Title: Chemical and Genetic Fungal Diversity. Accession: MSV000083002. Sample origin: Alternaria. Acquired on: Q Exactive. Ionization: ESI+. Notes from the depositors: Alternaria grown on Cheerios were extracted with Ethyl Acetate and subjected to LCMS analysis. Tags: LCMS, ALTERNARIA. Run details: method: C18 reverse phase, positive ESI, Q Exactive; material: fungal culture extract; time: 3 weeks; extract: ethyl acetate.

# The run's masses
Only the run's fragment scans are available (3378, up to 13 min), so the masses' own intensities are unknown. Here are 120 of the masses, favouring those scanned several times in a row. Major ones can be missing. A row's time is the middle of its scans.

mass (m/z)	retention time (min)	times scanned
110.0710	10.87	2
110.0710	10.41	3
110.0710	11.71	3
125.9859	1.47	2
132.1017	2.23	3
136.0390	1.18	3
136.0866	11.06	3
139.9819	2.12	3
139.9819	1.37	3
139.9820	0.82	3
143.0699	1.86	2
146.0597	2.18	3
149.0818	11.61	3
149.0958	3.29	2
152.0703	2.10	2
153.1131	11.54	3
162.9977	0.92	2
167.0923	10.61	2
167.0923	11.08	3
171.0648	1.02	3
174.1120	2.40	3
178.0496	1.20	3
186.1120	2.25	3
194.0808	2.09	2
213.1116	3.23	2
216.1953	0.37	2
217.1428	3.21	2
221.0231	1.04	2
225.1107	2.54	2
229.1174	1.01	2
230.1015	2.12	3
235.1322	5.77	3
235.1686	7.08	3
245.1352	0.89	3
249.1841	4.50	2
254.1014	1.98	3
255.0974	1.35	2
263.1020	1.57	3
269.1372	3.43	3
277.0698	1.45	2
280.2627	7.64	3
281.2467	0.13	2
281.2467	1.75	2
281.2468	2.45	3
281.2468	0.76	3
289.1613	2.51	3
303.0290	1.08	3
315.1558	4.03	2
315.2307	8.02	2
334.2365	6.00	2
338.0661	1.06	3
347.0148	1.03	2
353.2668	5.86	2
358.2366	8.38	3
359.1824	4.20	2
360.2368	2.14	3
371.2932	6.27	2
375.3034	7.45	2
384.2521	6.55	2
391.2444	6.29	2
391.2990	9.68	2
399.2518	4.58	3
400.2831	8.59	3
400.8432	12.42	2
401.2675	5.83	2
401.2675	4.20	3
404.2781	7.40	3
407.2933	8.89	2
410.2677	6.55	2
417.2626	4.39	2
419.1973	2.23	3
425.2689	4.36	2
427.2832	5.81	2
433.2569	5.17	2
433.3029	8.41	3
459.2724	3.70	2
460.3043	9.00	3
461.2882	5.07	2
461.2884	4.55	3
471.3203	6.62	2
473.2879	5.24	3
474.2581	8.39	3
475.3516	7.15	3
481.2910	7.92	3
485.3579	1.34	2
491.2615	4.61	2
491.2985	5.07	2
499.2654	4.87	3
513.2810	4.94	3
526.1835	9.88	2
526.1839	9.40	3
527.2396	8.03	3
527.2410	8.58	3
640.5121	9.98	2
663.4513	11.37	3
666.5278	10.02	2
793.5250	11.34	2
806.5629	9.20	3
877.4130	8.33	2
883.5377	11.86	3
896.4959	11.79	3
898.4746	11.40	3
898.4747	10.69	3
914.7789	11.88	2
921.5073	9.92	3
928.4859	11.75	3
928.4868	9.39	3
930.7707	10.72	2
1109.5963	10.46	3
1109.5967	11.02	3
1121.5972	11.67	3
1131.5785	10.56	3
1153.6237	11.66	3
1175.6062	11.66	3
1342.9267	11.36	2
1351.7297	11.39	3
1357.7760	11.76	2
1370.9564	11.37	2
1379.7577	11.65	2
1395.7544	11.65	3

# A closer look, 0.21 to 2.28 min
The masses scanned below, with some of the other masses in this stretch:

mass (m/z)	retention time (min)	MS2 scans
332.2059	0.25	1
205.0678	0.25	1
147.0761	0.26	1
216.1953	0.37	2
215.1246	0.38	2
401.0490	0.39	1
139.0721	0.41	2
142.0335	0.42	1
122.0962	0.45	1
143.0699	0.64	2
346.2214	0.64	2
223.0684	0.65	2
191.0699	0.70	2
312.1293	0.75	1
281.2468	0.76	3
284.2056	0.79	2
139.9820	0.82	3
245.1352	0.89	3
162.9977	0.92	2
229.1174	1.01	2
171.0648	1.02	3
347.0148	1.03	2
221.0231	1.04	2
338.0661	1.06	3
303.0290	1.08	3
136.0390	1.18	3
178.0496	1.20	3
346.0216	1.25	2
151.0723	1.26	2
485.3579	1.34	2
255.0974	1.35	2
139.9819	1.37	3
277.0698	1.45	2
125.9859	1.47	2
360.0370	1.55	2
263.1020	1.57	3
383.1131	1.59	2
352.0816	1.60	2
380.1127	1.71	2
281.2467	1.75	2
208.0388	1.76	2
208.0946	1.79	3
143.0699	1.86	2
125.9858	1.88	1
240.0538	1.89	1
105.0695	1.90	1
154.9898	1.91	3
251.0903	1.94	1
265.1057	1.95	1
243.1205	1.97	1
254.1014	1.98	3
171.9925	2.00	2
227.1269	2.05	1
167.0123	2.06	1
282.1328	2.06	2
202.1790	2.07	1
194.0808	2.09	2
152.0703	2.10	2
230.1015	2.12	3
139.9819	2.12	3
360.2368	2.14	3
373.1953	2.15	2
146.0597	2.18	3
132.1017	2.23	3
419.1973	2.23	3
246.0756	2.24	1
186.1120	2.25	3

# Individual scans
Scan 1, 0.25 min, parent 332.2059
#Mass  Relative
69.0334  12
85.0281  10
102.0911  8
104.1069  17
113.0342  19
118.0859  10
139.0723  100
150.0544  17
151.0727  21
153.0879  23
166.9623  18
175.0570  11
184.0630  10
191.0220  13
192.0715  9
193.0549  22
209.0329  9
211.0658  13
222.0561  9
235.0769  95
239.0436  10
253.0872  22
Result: Best ion formula, uncertain: C16H30NO6+. A better scan would help confirm this. Much of the strong signal is not assigned to this ion.

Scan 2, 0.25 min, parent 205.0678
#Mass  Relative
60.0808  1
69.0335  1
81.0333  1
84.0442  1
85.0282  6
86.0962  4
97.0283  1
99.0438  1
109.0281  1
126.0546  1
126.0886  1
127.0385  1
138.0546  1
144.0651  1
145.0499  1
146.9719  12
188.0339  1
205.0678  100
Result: Low-mass fragments fit 138.0546 C7H8NO2+, 126.0546 C6H8NO2+, 84.0442 C4H6NO+, 81.0333 C5H5O+, 69.0335 C4H5O+. No confident formula. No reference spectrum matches.

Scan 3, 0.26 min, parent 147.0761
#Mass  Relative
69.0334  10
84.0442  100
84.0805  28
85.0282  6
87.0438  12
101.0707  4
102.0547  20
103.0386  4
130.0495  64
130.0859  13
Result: Likely Glutamine, NC(=O)CCC(N)C(=O)O (C5H10N2O3, [M+H]+). Confidence 0.88. Likely class: Carboxylic acids and derivatives.
Peak formulas, by exact mass: 69.0334 C4H5O+ (CH6N2O2 lost); 84.0442 C4H6NO+ (CH5NO2 lost); 85.0282 C4H5O2+ (CH6N2O lost); 87.0438 C4H7O2+ (CH4N2O lost); 101.0707 C4H9N2O+ (CH2O2 lost); 102.0547 C4H8NO2+ (CH3NO lost); 103.0386 C4H7O3+ (CH4N2 lost); 130.0495 C5H8NO3+ (NH3 lost)
Structure candidates for C5H10N2O3 [M+H]+, most likely first: Glutamine, NC(=O)CCC(N)C(=O)O 0.88; none of these 0.12

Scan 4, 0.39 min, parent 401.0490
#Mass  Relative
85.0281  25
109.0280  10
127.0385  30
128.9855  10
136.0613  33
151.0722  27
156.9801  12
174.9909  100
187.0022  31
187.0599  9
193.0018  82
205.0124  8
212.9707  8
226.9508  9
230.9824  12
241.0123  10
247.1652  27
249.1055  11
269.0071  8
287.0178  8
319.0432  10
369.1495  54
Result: Low-mass fragments fit 136.0613 C5H6N5+, 127.0385 C6H7O3+, 109.0280 C6H5O2+, 85.0281 C4H5O2+. Often a marker: 136.0613 (protonated adenine); isomers are possible. No confident formula. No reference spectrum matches.

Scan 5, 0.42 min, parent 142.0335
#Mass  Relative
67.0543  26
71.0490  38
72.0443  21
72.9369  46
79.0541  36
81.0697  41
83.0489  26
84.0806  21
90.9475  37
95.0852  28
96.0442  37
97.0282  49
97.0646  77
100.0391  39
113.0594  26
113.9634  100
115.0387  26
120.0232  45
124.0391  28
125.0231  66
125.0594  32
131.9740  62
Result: Low-mass fragments fit 96.0442 C5H6NO+, 83.0489 C5H7O+, 79.0541 C6H7+, 72.0443 C3H6NO+, 67.0543 C5H7+. No confident formula. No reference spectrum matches.

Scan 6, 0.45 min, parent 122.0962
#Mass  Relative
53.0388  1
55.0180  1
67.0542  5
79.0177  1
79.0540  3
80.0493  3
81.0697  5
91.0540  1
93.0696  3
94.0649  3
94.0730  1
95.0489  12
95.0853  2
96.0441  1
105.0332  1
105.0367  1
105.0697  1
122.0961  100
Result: The ion is C8H12N+. Confidence 0.99.
Peak formulas, by exact mass: 53.0388 C4H5+ (C4H7N lost); 67.0542 C5H7+ (C3H5N lost); 79.0540 C6H7+ (C2H5N lost); 80.0493 C5H6N+ (C3H6 lost); 81.0697 C6H9+ (C2H3N lost); 91.0540 C7H7+ (CH5N lost); 93.0696 C7H9+ (CH3N lost); 94.0649 C6H8N+ (C2H4 lost); 95.0853 C7H11+ (HCN lost); 105.0697 C8H9+ (NH3 lost); 122.0961 C8H12N+ (precursor)

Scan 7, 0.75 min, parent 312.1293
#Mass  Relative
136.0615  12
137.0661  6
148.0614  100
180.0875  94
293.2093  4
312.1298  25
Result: Likely COCNc1ncnc2c1ncn2C1OC(CO)C(O)C1O (C12H17N5O5, [M+H]+). Confidence 0.72. Likely class: Purine nucleosides.
Peak formulas, by exact mass: 136.0615 C5H6N5+ protonated adenine; 148.0614 C6H6N5+; 180.0875 C7H10N5O+ (*n1cnc2c(NCOC)ncnc21); 312.1298 C12H18N5O5+ (precursor)
Structure candidates for C12H17N5O5 [M+H]+, most likely first: COCNc1ncnc2c1ncn2C1OC(CO)C(O)C1O 0.72; none of these 0.28

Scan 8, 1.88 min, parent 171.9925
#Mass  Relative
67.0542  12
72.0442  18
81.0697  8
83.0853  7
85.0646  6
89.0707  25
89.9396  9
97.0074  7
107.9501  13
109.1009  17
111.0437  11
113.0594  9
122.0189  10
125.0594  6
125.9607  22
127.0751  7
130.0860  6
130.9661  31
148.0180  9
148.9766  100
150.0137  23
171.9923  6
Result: Likely inorganic or metal-containing ion. Confidence 0.80.

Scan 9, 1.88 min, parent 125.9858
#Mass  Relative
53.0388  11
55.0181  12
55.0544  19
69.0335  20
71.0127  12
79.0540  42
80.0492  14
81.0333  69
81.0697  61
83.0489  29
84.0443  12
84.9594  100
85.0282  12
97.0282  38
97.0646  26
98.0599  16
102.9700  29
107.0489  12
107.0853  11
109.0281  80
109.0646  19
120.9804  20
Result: No confident formula. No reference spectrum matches.

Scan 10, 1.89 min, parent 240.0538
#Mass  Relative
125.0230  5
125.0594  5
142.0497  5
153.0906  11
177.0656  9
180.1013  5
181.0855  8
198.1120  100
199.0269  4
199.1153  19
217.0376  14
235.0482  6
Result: No confident formula. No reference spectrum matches.

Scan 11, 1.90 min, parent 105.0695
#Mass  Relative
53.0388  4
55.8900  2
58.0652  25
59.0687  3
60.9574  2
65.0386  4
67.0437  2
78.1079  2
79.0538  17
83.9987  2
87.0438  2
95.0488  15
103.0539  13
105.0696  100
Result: The ion is C8H9+.

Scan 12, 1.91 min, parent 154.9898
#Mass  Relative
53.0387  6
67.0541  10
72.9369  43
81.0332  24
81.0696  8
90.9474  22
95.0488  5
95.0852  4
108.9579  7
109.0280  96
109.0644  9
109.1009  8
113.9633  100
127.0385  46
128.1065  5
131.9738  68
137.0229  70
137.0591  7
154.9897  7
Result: Probably not a sample metabolite as such: iron adduct ion, FeC4H7N2O+. Confidence 0.93.

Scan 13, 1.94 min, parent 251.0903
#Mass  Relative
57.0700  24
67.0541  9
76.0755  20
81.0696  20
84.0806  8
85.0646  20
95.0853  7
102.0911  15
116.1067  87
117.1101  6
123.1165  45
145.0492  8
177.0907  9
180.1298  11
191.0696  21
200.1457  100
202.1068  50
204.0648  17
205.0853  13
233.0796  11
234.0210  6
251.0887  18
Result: The ion is C13H15O5+. A better scan would help confirm this. Much of the strong signal is not assigned to this ion.

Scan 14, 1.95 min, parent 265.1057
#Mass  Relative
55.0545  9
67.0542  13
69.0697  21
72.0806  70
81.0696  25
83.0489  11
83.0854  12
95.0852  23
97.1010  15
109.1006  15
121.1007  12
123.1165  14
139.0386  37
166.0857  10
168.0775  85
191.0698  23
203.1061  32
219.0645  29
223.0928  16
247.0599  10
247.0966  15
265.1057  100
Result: Likely formula C14H16O5 ([M+H]+, ion C14H17O5+). Confidence 0.84.
Peak formulas, by exact mass: 55.0545 C4H7+; 67.0542 C5H7+; 69.0697 C5H9+; 81.0696 C6H9+; 83.0489 C5H7O+; 83.0854 C6H11+; 95.0852 C7H11+; 97.1010 C7H13+; 109.1006 C8H13+; 139.0386 C7H7O3+; 168.0775 C9H12O3+•; 191.0698 C11H11O3+ (C3H6O2 lost); 203.1061 C13H15O2+ (CH2O3 lost); 219.0645 C12H11O4+ (C2H6O lost); 247.0966 C14H15O4+ (H2O lost); 265.1057 C14H17O5+ (precursor)
Structure candidates for C14H16O5 [M+H]+, most likely first: COc1cc(C(C)C2OC(=O)C=C2C)oc(=O)c1C 0.38; CCc1c(O)cc(C(C)C2OC(=O)C=C2C)oc1=O (in silico) 0.03; none of these 0.59

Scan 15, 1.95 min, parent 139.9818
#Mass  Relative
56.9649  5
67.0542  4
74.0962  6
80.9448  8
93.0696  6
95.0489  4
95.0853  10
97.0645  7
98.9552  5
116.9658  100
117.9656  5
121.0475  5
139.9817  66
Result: No confident formula. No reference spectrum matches.

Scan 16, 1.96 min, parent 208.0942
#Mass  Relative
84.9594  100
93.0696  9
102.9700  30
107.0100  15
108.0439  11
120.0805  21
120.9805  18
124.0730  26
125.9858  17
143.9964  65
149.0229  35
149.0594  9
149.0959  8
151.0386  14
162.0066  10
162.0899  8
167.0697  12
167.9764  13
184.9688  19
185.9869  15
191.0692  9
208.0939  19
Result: Best ion formula, uncertain: C9H15NNaO3+. Another ion of the same compound would help confirm this. Much of the strong signal is not assigned to this ion.

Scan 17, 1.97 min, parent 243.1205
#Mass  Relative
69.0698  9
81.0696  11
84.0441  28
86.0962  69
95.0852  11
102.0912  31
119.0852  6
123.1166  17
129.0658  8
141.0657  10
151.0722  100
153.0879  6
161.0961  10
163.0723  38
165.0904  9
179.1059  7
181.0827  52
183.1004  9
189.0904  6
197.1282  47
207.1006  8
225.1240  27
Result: Low-mass fragments fit 123.1166 C9H15+, 119.0852 C9H11+, 102.0912 C5H12NO+, 95.0852 C7H11+, 86.0962 C5H12N+, 84.0441 C4H6NO+, 81.0696 C6H9+, 69.0698 C5H9+. Often a marker: 86.0962 (leucine or isoleucine immonium), 84.0441 (glutamate or glutamine fragment); isomers are possible. No confident formula. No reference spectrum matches.

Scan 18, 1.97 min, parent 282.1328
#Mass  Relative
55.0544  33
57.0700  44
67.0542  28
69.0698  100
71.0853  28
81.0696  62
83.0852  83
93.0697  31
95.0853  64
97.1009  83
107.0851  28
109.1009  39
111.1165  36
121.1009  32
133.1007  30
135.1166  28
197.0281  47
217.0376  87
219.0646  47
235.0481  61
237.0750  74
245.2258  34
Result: Likely formula C14H16O5 ([M+NH4]+, ion C14H20NO5+). Confidence 0.80.
Peak formulas, by exact mass: 55.0544 C4H7+; 57.0700 C4H9+; 67.0542 C5H7+; 69.0698 C5H9+; 71.0853 C5H11+; 81.0696 C6H9+; 83.0852 C6H11+; 93.0697 C7H9+; 95.0853 C7H11+; 97.1009 C7H13+; 107.0851 C8H11+; 109.1009 C8H13+; 111.1165 C8H15+; 133.1007 C10H13+; 135.1166 C10H15+; 219.0646 C12H11O4+; 237.0750 C12H13O5+ (C2H7N lost)
Structure candidates for C14H16O5 [M+NH4]+, most likely first: ethyl 4,6-dimethoxy-3-methyl-1-benzofuran-2-carboxylate, CCOC(=O)c1oc2cc(OC)cc(OC)c2c1C 0.12; CCOC(=O)c1c(C)oc2cc(OCC)c(O)cc12 0.08; ethyl 5,6-dimethoxy-2-methyl-1-benzofuran-3-carboxylate, CCOC(=O)c1c(C)oc2cc(OC)c(OC)cc12 0.08; none of these 0.72

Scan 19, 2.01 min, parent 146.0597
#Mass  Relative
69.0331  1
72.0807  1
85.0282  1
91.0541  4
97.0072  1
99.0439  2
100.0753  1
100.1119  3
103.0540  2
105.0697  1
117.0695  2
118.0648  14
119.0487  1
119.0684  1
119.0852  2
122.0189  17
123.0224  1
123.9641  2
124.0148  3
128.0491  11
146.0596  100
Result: Best ion formula, uncertain: C9H8NO+. Confidence 0.88.
Peak formulas, by exact mass: 69.0331 C4H5O+ (C5H3N lost); 91.0541 C7H7+ (C2HNO lost); 103.0540 C8H7+ (HNCO lost); 118.0648 C8H8N+ (CO lost); 119.0487 C8H7O+ (HCN lost); 128.0491 C9H6N+ (H2O lost); 146.0596 C9H8NO+ (precursor)

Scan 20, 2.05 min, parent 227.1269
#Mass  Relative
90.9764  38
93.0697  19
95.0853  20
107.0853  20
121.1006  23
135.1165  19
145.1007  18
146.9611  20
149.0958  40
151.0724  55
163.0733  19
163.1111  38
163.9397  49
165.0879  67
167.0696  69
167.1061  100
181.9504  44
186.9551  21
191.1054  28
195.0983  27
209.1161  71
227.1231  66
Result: Mass differences fit H2O to 209.1161, 2 H2O to 191.1054, C2H4O2 to 167.1061, CH2O2 + H2O to 163.1111. Low-mass fragments fit 163.1111 C11H15O+, 149.0958 C10H13O+, 135.1165 C10H15+, 107.0853 C8H11+, 95.0853 C7H11+, 93.0697 C7H9+. No confident formula. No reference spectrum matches.

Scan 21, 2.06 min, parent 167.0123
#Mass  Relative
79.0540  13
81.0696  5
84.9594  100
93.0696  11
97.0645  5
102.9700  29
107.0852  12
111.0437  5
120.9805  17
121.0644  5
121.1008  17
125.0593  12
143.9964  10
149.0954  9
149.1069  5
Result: Likely inorganic or metal-containing ion. A better scan would help confirm this. Confidence 0.78.

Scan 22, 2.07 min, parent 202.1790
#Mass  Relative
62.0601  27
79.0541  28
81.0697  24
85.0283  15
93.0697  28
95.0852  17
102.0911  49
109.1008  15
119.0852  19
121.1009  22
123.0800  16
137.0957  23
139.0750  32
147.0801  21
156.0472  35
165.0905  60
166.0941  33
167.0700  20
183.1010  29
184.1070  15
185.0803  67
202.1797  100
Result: Best ion formula, uncertain: C11H24NO2+. A better scan would help confirm this.

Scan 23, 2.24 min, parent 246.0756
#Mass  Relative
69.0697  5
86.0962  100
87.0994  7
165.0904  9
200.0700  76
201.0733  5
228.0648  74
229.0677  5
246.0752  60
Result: Likely formula C13H11NO4 ([M+H]+, ion C13H12NO4+). Confidence 0.75.
Peak formulas, by exact mass: 200.0700 C12H10NO2+ (CH2O2 lost); 228.0648 C13H10NO3+ (H2O lost); 246.0752 C13H12NO4+ (precursor)

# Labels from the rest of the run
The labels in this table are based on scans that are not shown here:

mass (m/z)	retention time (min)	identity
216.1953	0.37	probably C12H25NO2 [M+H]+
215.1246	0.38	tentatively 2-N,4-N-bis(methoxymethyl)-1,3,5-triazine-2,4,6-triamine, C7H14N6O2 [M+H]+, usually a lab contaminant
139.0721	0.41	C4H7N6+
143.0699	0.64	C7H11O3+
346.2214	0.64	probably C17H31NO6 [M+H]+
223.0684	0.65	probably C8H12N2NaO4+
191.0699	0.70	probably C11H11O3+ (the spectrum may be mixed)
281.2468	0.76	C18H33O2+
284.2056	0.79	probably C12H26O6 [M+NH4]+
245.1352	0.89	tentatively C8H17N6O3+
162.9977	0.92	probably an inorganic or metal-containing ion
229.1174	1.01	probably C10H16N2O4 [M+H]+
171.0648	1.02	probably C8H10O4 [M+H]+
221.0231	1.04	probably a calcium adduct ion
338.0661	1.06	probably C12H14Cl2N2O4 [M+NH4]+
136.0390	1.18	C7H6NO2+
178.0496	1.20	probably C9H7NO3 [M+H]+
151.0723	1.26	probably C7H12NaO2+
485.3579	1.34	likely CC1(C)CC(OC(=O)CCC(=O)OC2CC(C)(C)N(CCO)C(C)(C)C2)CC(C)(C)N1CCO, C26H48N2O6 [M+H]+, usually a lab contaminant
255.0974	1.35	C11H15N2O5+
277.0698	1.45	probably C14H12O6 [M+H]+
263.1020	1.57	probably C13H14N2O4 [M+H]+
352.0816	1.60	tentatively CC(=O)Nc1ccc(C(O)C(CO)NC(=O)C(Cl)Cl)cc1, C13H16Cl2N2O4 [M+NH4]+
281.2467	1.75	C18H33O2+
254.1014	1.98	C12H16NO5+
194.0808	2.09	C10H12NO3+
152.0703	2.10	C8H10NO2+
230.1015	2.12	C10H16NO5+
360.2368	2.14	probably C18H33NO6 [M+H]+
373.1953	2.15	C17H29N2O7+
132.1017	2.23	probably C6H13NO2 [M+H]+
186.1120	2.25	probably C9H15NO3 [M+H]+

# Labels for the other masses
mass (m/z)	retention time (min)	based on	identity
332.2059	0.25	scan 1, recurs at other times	tentatively C16H30NO6+ (the spectrum may be mixed) (perhaps background, or a peak's tail)
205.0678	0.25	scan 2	unlabelled
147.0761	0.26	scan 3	likely Glutamine, C5H10N2O3 [M+H]+
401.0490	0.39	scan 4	unlabelled
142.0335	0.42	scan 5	unlabelled
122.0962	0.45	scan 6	C8H12N+
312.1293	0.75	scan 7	likely COCNc1ncnc2c1ncn2C1OC(CO)C(O)C1O, C12H17N5O5 [M+H]+
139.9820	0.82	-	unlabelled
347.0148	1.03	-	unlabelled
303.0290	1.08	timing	probably [M+H-H2O]+ of the molecule that gives 338.0661 (C12H14Cl2N2O4)
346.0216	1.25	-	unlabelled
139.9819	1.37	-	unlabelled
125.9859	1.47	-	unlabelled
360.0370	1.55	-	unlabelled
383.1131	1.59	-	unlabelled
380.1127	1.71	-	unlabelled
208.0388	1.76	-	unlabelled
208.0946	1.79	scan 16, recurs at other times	tentatively C9H15NNaO3+ (the spectrum may be mixed) (perhaps background, or a peak's tail)
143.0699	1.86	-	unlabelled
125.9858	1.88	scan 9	unlabelled
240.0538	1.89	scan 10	unlabelled
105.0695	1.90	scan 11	probably C8H9+
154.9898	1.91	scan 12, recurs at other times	probably an iron adduct ion (perhaps background, or a peak's tail)
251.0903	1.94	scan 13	probably C13H15O5+ (the spectrum may be mixed)
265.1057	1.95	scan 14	probably C14H16O5 [M+H]+
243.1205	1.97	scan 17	unlabelled
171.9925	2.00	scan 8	probably an inorganic or metal-containing ion
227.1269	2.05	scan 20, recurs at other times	unlabelled (perhaps background, or a peak's tail)
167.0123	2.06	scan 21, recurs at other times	probably an inorganic or metal-containing ion (perhaps background, or a peak's tail)
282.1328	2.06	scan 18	probably C14H16O5 [M+NH4]+
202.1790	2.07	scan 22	tentatively C11H24NO2+
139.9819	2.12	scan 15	unlabelled
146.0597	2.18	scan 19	tentatively C9H8NO+
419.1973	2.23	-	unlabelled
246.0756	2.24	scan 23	probably C13H11NO4 [M+H]+

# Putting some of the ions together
- At 1.06 min, 2 masses probably come from one molecule, C12H14Cl2N2O4: 338.0661 [M+NH4]+ and 303.0290 [M+H-H2O]+.